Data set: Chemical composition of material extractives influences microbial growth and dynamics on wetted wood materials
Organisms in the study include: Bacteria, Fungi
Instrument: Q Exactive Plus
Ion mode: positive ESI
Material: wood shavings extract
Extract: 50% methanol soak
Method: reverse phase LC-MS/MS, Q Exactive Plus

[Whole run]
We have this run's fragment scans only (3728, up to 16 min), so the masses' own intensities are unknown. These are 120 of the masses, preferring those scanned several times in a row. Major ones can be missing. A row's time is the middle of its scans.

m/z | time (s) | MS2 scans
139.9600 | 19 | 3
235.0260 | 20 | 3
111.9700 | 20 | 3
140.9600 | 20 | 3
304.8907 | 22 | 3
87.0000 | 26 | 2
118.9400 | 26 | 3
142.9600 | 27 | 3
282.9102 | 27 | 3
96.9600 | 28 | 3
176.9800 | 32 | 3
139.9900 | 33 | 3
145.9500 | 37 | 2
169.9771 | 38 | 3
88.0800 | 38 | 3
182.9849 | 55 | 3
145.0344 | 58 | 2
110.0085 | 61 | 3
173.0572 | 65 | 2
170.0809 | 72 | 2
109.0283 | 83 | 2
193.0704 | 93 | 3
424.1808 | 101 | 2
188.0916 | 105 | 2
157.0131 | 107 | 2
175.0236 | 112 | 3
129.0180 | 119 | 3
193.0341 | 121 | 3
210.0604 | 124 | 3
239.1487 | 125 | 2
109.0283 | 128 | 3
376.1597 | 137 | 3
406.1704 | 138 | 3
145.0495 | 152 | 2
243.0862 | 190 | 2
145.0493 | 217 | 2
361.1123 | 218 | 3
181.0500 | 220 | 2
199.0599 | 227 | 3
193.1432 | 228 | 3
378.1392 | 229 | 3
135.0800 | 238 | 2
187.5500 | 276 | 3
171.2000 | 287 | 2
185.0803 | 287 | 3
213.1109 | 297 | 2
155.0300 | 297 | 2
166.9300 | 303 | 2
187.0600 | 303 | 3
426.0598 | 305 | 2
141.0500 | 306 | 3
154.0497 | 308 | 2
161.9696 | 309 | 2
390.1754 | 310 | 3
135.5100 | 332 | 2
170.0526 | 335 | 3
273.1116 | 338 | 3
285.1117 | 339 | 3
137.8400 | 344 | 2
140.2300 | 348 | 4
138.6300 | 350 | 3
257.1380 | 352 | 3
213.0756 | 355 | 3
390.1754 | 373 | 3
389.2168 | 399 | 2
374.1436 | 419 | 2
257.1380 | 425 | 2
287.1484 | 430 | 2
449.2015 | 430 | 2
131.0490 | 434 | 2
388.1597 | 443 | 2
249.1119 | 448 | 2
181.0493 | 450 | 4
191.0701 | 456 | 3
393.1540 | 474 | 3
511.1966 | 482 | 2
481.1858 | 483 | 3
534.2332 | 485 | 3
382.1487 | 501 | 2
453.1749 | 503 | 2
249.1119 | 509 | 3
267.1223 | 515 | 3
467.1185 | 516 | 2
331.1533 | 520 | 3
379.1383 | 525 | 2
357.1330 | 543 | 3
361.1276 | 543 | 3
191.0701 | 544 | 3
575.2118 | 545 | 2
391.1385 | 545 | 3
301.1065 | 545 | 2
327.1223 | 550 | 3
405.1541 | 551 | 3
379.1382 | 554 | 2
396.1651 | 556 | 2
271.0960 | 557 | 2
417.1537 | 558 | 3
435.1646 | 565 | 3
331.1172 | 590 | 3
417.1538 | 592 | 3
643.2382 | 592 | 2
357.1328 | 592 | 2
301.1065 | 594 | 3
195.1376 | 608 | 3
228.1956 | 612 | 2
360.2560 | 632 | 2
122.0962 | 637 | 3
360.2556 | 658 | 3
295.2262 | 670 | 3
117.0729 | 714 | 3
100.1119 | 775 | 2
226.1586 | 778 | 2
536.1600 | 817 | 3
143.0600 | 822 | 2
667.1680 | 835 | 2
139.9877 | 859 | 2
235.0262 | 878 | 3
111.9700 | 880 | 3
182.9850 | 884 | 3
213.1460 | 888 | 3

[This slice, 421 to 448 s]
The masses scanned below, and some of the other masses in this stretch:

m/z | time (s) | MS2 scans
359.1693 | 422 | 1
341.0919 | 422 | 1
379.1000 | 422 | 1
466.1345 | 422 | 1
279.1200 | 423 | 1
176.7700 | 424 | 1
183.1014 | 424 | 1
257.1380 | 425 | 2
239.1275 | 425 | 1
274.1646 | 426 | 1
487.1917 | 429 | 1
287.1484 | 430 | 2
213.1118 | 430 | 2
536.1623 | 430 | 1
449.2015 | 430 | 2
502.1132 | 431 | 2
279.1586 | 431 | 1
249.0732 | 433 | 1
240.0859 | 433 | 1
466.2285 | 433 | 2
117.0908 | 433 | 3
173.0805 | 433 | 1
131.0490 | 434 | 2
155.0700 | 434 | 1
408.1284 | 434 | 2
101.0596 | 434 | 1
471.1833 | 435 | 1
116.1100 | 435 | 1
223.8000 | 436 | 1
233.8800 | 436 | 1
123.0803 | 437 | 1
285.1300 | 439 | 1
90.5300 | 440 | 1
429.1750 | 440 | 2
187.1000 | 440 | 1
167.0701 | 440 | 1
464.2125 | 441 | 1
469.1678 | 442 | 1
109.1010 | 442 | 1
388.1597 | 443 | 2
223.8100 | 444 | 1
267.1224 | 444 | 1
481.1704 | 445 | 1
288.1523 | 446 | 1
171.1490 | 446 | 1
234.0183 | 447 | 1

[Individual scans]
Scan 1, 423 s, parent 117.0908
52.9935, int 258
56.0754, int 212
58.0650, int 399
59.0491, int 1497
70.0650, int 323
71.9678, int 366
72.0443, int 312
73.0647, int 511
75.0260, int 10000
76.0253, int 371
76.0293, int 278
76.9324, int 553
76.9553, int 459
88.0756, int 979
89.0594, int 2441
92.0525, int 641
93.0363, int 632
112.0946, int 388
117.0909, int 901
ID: Composition C6H13O2+; not identified further. A better scan would help confirm this. Some main peaks are unassigned, so the spectrum may be mixed.

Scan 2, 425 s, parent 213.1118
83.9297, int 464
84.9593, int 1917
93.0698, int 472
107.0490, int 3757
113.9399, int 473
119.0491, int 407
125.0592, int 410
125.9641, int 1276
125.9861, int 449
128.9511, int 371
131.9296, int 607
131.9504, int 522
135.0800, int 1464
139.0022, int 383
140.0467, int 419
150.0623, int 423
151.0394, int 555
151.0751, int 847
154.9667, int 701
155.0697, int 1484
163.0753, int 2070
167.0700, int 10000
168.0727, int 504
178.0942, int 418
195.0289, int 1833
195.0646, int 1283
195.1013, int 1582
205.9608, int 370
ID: Likely formula C11H16O4 ([M+H]+, ion C11H17O4+). Estimated probability 0.76.
Peak formulas, by exact mass: 195.1013 C11H15O3+ (H2O lost); 167.0700 C9H11O3+ (C2H6O lost); 163.0753 C10H11O2+; 155.0697 C8H11O3+ (C3H6O lost); 151.0751 C9H11O2+ (C2H6O2 lost); 151.0394 C8H7O3+; 135.0800 C9H11O+ (C2H6O3 lost); 125.0592 C7H9O2+ (C4H8O2 lost); 119.0491 C8H7O+; 107.0490 C7H7O+; 93.0698 C7H9+
Structure candidates for C11H16O4 [M+H]+, most likely first: 0.14 4-(3-hydroxypropyl)-2,6-dimethoxyphenol, COc1cc(CCCO)cc(OC)c1O; 0.09 Xylapyrone C, COc1cc(CCCCCO)oc(=O)c1; 0.77 not listed

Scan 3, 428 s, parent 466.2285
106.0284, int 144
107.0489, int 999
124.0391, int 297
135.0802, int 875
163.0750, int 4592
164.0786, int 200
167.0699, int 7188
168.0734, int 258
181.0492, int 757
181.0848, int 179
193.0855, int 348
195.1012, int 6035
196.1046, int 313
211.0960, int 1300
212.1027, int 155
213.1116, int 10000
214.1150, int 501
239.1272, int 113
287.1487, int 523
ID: Likely formula C20H32O11 ([M+NH4]+, ion C20H36NO11+). Estimated probability 0.99.
Peak formulas, by exact mass: 287.1487 C14H23O6+; 213.1116 C11H17O4+; 211.0960 C11H15O4+; 195.1012 C11H15O3+; 181.0492 C9H9O4+; 167.0699 C9H11O3+; 163.0750 C10H11O2+; 135.0802 C9H11O+; 107.0489 C7H7O+
Structure candidates for C20H32O11 [M+NH4]+, most likely first: 0.14 COc1cc(CCCO)cc(OC)c1OC(CO)COC1OC(CO)C(O)C(O)C1O (in silico); 0.06 COc1cc(OC(CO)COC2OC(CO)C(O)C(O)C2O)c(OC)cc1CCCO; 0.80 not listed

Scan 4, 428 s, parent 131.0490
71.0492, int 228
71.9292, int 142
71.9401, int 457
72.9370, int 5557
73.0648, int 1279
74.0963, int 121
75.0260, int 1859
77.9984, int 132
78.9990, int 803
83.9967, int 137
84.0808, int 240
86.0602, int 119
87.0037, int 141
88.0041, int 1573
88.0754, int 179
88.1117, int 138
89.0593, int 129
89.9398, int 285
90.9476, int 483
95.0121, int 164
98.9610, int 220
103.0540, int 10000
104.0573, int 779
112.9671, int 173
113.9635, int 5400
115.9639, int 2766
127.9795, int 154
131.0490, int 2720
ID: Tentative composition C9H7O+. May be an in-source fragment. Some main peaks are unassigned, so the spectrum may be mixed.

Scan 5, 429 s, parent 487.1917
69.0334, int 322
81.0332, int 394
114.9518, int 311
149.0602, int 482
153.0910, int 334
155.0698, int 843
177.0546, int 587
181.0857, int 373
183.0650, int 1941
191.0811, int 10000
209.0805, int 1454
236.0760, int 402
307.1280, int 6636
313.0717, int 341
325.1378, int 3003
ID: Likely formula C21H30N2O11 ([M+H]+, ion C21H31N2O11+). Estimated probability 0.75.
Peak formulas, by exact mass: 325.1378 C15H21N2O6+; 307.1280 C15H19N2O5+; 236.0760 C8H14NO7+; 209.0805 C11H13O4+; 191.0811 C10H11N2O2+; 183.0650 C9H11O4+; 177.0546 C10H9O3+; 155.0698 C8H11O3+; 149.0602 C9H9O2+

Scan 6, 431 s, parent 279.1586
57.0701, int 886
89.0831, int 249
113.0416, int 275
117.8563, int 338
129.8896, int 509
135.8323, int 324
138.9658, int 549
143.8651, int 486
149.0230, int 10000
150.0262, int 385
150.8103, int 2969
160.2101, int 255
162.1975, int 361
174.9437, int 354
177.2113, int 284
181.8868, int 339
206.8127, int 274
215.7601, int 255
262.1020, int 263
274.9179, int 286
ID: Likely formula C16H22O4 ([M+H]+, ion C16H23O4+). Estimated probability 0.90. Class: Benzene and substituted derivatives.
Peak formulas, by exact mass: 149.0230 C8H5O3+; 57.0701 C4H9+

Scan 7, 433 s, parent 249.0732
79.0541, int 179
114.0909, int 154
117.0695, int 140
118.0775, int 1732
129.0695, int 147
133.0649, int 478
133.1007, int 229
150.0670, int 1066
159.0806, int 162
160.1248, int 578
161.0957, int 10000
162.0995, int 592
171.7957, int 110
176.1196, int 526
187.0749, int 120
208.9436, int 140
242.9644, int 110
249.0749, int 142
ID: Tentatively COc1cc(C(=O)CCO)cc(OC)c1O (C11H14O5, [M+Na]+). Estimated probability 0.69. Class: Organooxygen compounds. This ion alone may not settle the call.
Peak formulas, by exact mass: 249.0749 C11H14NaO5+ precursor; 150.0670 C9H10O2+•; 133.0649 C9H9O+; 118.0775 C9H10+•

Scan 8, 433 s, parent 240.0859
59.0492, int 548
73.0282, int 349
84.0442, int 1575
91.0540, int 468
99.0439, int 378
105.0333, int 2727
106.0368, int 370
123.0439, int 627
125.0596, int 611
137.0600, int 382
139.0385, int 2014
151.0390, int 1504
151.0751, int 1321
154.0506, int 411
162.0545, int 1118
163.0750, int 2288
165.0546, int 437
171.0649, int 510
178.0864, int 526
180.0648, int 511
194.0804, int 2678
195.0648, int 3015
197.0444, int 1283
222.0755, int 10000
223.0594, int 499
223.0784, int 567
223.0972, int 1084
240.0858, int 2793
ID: Likely formula C11H13NO5 ([M+H]+, ion C11H14NO5+). Estimated probability 0.84.
Peak formulas, by exact mass: 240.0858 C11H14NO5+ precursor; 223.0594 C11H11O5+ (NH3 lost); 222.0755 C11H12NO4+ (H2O lost); 197.0444 C9H9O5+ (C2H5N lost); 195.0648 C10H11O4+ (CH3NO lost); 194.0804 C10H12NO3+ (CH2O2 lost); 180.0648 C9H10NO3+ (C2H4O2 lost); 178.0864 C10H12NO2+ (CH2O3 lost); 171.0649 C8H11O4+ (C3H3NO lost); 165.0546 C9H9O3+ (C2H5NO2 lost); 163.0750 C10H11O2+ (CH3NO3 lost); 162.0545 C9H8NO2+ (C2H6O3 lost); 154.0506 C7H8NO3+ (C4H6O2 lost); 151.0751 C9H11O2+ (C2H3NO3 lost); 151.0390 C8H7O3+ (C3H7NO2 lost); 139.0385 C7H7O3+; 125.0596 C7H9O2+; 123.0439 C7H7O2+; 105.0333 C7H5O+; 91.0540 C7H7+; 84.0442 C4H6NO+; 59.0492 C3H7O+

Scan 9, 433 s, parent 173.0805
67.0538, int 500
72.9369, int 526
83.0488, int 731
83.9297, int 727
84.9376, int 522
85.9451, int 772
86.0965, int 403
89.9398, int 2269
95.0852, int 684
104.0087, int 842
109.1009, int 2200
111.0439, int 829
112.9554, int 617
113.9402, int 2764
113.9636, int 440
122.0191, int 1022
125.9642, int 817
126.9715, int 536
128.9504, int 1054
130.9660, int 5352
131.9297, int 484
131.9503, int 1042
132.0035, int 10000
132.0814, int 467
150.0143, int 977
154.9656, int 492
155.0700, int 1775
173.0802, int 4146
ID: Tentative composition C8H13O4+. A better scan would help confirm this. Some main peaks are unassigned, so the spectrum may be mixed.

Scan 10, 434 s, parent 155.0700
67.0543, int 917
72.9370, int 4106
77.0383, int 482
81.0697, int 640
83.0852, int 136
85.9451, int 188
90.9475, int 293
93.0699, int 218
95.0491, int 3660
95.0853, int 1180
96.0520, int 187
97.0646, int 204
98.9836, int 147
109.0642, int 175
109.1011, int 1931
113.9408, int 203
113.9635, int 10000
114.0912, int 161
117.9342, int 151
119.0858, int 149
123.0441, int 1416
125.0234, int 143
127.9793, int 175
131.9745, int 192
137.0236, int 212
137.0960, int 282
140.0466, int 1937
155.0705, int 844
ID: Composition C8H11O3+; not identified further. May be an in-source fragment. Some main peaks are unassigned, so the spectrum may be mixed.

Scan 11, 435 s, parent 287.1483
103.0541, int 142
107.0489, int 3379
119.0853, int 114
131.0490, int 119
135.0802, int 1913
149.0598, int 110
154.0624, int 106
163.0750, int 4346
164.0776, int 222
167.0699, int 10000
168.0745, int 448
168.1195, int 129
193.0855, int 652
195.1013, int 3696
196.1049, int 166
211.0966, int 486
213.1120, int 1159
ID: [M+H]+ of C14H22O6; a weak lead is COc1cc(CCCO)cc(OC)c1OC(CO)CO or something close to it. Estimated probability 0.53. Class: Benzene and substituted derivatives.
Peak formulas, by exact mass: 213.1120 C11H17O4+ (C3H6O2 lost); 211.0966 C11H15O4+ (C3H8O2 lost); 195.1013 C11H15O3+ (C3H8O3 lost); 193.0855 C11H13O3+; 167.0699 C9H11O3+; 135.0802 C9H11O+; 107.0489 C7H7O+
Structure candidates for C14H22O6 [M+H]+, most likely first: 0.39 COc1cc(CCCO)cc(OC)c1OC(CO)CO; 0.61 not listed

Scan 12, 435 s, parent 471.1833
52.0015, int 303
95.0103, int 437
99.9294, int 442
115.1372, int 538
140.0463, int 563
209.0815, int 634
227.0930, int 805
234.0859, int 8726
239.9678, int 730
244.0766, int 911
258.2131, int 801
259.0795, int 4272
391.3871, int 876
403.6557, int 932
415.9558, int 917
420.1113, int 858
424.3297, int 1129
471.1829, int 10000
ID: Elutes with scan 3, and together they fit one molecule, C20H32O11, as [M+NH4]+ there and [M+Na]+ here. So this ion is probably C20H32NaO11+.
Peak formulas, by exact mass: 471.1829 C20H32NaO11+ precursor; 234.0859 C11H15NaO4+•; 209.0815 C11H13O4+; 95.0103 C3H4NaO2+

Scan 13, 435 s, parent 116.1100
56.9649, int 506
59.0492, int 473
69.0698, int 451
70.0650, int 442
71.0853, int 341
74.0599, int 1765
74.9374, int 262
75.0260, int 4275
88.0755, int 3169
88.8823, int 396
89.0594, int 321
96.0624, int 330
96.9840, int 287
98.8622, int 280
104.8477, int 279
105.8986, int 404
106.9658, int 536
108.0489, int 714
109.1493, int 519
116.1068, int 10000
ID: Unassigned.

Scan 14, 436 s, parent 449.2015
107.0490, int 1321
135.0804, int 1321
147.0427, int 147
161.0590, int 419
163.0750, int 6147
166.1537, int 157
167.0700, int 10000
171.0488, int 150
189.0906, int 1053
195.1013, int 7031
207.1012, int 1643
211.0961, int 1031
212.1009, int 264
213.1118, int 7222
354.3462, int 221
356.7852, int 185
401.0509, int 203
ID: Appears at about the same time as scan 3, and together they fit one molecule, C20H32O11, as [M+NH4]+ there and [M+H]+ here. The ion is then C20H33O11+.
Peak formulas, by exact mass: 213.1118 C11H17O4+; 211.0961 C11H15O4+; 207.1012 C12H15O3+; 195.1013 C11H15O3+; 189.0906 C12H13O2+; 167.0700 C9H11O3+; 163.0750 C10H11O2+; 161.0590 C10H9O2+; 135.0804 C9H11O+; 107.0490 C7H7O+
Structure candidates for C20H32O11 [M+H]+, most likely first: 0.08 COc1cc(CCCO)cc(OC)c1OC(CO)COC1OC(CO)C(O)C(O)C1O (in silico); 0.04 COc1cc(OC(CO)COC2OC(CO)C(O)C(O)C2O)c(OC)cc1CCCO; 0.88 not listed

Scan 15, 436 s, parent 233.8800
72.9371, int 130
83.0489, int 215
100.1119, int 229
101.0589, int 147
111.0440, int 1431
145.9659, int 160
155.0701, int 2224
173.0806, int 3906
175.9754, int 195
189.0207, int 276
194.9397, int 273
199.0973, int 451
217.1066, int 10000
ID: Unassigned.

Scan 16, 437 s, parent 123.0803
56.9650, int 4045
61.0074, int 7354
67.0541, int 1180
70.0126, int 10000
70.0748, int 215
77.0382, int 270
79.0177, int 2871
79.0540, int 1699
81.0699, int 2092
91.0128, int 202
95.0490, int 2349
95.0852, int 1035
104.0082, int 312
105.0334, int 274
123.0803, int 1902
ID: Likely formula C8H10O ([M+H]+, ion C8H11O+). Estimated probability 0.99.
Peak formulas, by exact mass: 123.0803 C8H11O+ precursor; 95.0852 C7H11+ (CO lost); 95.0490 C6H7O+ (C2H4 lost); 81.0699 C6H9+ (C2H2O lost); 79.0540 C6H7+ (C2H4O lost); 79.0177 C5H3O+ (C3H8 lost); 67.0541 C5H7+ (C3H4O lost)
Structure candidates for C8H10O [M+H]+, most likely first: 0.05 1-Phenylethanol, CC(O)c1ccccc1; 0.05 2-Methylbenzyl alcohol, Cc1ccccc1CO; 0.04 3-methylbenzyl alcohol, Cc1cccc(CO)c1; 0.86 not listed

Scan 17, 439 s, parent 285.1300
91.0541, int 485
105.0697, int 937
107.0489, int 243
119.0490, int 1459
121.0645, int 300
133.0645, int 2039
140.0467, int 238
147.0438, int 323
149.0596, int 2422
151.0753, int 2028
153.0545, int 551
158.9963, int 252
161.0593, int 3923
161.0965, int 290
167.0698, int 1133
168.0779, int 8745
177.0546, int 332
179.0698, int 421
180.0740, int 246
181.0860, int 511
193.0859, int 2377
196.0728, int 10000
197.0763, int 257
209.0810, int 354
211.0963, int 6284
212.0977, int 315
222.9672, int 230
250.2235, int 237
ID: Small ions: 105.0697 C8H9+.

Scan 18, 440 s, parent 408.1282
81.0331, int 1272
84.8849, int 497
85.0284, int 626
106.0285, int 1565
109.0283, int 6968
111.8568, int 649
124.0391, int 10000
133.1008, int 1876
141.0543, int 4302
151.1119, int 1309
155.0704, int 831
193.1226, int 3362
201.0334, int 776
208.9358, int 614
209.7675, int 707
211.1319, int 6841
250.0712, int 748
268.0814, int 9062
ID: Composition C19H22NO9+; not identified further. Estimated probability 0.99. Class: Organooxygen compounds.
Peak formulas, by exact mass: 268.0814 C12H14NO6+; 250.0712 C12H12NO5+; 193.1226 C12H17O2+; 155.0704 C8H11O3+; 151.1119 C10H15O+; 141.0543 C7H9O3+; 133.1008 C10H13+; 124.0391 C6H6NO2+; 109.0283 C6H5O2+; 106.0285 C6H4NO+; 85.0284 C4H5O2+; 81.0331 C5H5O+

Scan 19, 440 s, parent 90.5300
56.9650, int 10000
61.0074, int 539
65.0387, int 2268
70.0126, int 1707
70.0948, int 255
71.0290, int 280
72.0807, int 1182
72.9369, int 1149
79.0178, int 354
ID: Not annotated.

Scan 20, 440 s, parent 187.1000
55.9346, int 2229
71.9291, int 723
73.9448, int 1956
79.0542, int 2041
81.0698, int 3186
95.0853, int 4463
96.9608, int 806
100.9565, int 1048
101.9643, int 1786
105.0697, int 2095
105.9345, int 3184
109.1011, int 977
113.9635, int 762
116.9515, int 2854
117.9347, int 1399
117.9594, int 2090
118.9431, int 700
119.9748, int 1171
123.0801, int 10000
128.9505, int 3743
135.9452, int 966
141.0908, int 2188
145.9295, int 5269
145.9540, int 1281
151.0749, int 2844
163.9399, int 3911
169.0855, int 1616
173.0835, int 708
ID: Small ions: 109.1011 C8H13+, 95.0853 C7H11+, 81.0698 C6H9+, 79.0542 C6H7+.

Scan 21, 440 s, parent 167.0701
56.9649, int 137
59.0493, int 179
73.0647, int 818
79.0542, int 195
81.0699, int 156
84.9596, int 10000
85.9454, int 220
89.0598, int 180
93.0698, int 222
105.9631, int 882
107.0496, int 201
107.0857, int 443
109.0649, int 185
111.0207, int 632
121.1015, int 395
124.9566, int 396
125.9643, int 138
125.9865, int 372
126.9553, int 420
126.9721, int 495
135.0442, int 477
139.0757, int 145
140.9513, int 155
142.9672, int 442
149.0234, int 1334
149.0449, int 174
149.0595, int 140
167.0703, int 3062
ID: Likely formula C9H10O3 ([M+H]+, ion C9H11O3+). Some main peaks are unassigned, so the spectrum may be mixed.

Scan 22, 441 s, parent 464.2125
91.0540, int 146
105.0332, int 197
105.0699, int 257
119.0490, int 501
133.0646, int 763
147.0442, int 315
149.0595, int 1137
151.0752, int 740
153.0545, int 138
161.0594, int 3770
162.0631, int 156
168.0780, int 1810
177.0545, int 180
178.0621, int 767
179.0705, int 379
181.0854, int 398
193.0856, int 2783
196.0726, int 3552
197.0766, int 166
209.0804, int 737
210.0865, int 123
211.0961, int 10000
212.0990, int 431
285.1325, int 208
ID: [M+NH4]+ of C20H30O11; a weak lead is COc1cc(C=CCO)cc(OC)c1OC(CO)COC1OC(CO)C(O)C(O)C1O or something close to it. Estimated probability 0.51.
Peak formulas, by exact mass: 211.0961 C11H15O4+; 209.0804 C11H13O4+; 196.0726 C10H12O4+•; 193.0856 C11H13O3+; 168.0780 C9H12O3+•; 161.0594 C10H9O2+; 151.0752 C9H11O2+; 149.0595 C9H9O2+; 133.0646 C9H9O+; 119.0490 C8H7O+
Structure candidates for C20H30O11 [M+NH4]+, most likely first: 0.39 COc1cc(C=CCO)cc(OC)c1OC(CO)COC1OC(CO)C(O)C(O)C1O; 0.61 not listed

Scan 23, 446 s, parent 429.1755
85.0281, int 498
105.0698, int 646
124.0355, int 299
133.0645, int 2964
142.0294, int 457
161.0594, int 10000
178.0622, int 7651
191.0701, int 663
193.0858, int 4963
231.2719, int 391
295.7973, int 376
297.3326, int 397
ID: Appears at about the same time as scan 22, and together they fit one molecule, C20H30O11, as [M+NH4]+ there and [M+H-H2O]+ here. That would make the ion C20H29O10+.
Peak formulas, by exact mass: 193.0858 C11H13O3+; 191.0701 C11H11O3+; 178.0622 C10H10O3+•; 161.0594 C10H9O2+; 133.0645 C9H9O+; 105.0698 C8H9+; 85.0281 C4H5O2+
Structure candidates for C20H30O11 [M+H-H2O]+, most likely first: 0.12 COc1cc(C=CCO)cc(OC)c1OC(CO)COC1OC(CO)C(O)C(O)C1O; 0.88 not listed

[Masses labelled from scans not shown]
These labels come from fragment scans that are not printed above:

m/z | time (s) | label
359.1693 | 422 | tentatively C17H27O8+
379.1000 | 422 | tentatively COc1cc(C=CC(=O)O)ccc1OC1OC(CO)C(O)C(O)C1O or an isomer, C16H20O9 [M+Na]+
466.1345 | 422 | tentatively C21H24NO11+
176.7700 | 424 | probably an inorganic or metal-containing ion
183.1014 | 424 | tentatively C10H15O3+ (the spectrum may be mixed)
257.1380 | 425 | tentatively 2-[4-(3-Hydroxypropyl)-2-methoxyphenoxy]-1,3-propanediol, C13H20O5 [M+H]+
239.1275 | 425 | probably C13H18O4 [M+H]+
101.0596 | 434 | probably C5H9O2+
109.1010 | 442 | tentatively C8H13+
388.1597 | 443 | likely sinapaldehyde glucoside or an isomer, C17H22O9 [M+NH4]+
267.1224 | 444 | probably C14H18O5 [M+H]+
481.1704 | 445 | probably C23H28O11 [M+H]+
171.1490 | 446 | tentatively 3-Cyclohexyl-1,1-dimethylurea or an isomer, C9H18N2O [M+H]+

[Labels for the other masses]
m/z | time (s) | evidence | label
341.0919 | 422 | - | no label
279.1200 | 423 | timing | probably [M+Na]+ of the molecule that gives 257.1380 (C13H20O5)
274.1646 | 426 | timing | probably [M+NH4]+ of the molecule that gives 257.1380 (C13H20O5)
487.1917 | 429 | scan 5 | probably C21H30N2O11 [M+H]+
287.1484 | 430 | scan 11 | tentatively COc1cc(CCCO)cc(OC)c1OC(CO)CO or an isomer, C14H22O6 [M+H]+
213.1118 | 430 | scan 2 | probably C11H16O4 [M+H]+
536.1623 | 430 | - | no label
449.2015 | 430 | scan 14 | probably C20H32O11 [M+H]+
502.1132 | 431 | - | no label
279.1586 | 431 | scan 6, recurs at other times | probably C16H22O4 [M+H]+ (perhaps background, or a peak's tail)
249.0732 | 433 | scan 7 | tentatively COc1cc(C(=O)CCO)cc(OC)c1O, C11H14O5 [M+Na]+
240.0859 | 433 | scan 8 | probably C11H13NO5 [M+H]+
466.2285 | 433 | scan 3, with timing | probably [M+NH4]+ of the molecule that gives 449.2015 (C20H32O11)
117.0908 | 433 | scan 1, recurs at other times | probably C6H13O2+ (the spectrum may be mixed) (perhaps background, or a peak's tail)
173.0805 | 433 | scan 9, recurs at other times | tentatively C8H13O4+ (the spectrum may be mixed) (perhaps background, or a peak's tail)
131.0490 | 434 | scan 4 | tentatively C9H7O+ (the spectrum may be mixed)
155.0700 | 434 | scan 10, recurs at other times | probably C8H11O3+ (the spectrum may be mixed) (perhaps background, or a peak's tail)
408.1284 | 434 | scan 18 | C19H22NO9+
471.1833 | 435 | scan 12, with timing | probably [M+Na]+ of the molecule that gives 449.2015 (C20H32O11)
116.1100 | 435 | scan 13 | no label
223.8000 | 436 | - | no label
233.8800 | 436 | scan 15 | no label
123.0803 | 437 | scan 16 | probably C8H10O [M+H]+
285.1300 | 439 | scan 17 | no label
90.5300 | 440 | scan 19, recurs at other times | no label (perhaps background, or a peak's tail)
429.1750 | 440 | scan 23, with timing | probably [M+H-H2O]+ of the molecule that gives 464.2125 (C20H30O11)
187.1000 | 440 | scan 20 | no label
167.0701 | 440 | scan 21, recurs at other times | probably C9H10O3 [M+H]+ (the spectrum may be mixed) (perhaps background, or a peak's tail)
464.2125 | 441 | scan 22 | tentatively COc1cc(C=CCO)cc(OC)c1OC(CO)COC1OC(CO)C(O)C(O)C1O or an isomer, C20H30O11 [M+NH4]+
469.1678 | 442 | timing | probably [M+Na]+ of the molecule that gives 464.2125 (C20H30O11)
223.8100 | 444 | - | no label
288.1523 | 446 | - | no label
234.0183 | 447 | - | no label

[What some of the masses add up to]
- At 425 s, 3 masses probably come from one molecule, tentatively 2-[4-(3-Hydroxypropyl)-2-methoxyphenoxy]-1,3-propanediol (C13H20O5): 257.1380 [M+H]+, 279.1200 [M+Na]+ and 274.1646 [M+NH4]+.
- At 430 s, 3 masses probably come from one molecule, C20H32O11: 449.2015 [M+H]+, 471.1833 [M+Na]+ and 466.2285 [M+NH4]+.
- At 441 s, 3 masses probably come from one molecule, tentatively COc1cc(C=CCO)cc(OC)c1OC(CO)COC1OC(CO)C(O)C(O)C1O or an isomer (C20H30O11): 464.2125 [M+NH4]+, 469.1678 [M+Na]+ and 429.1750 [M+H-H2O]+.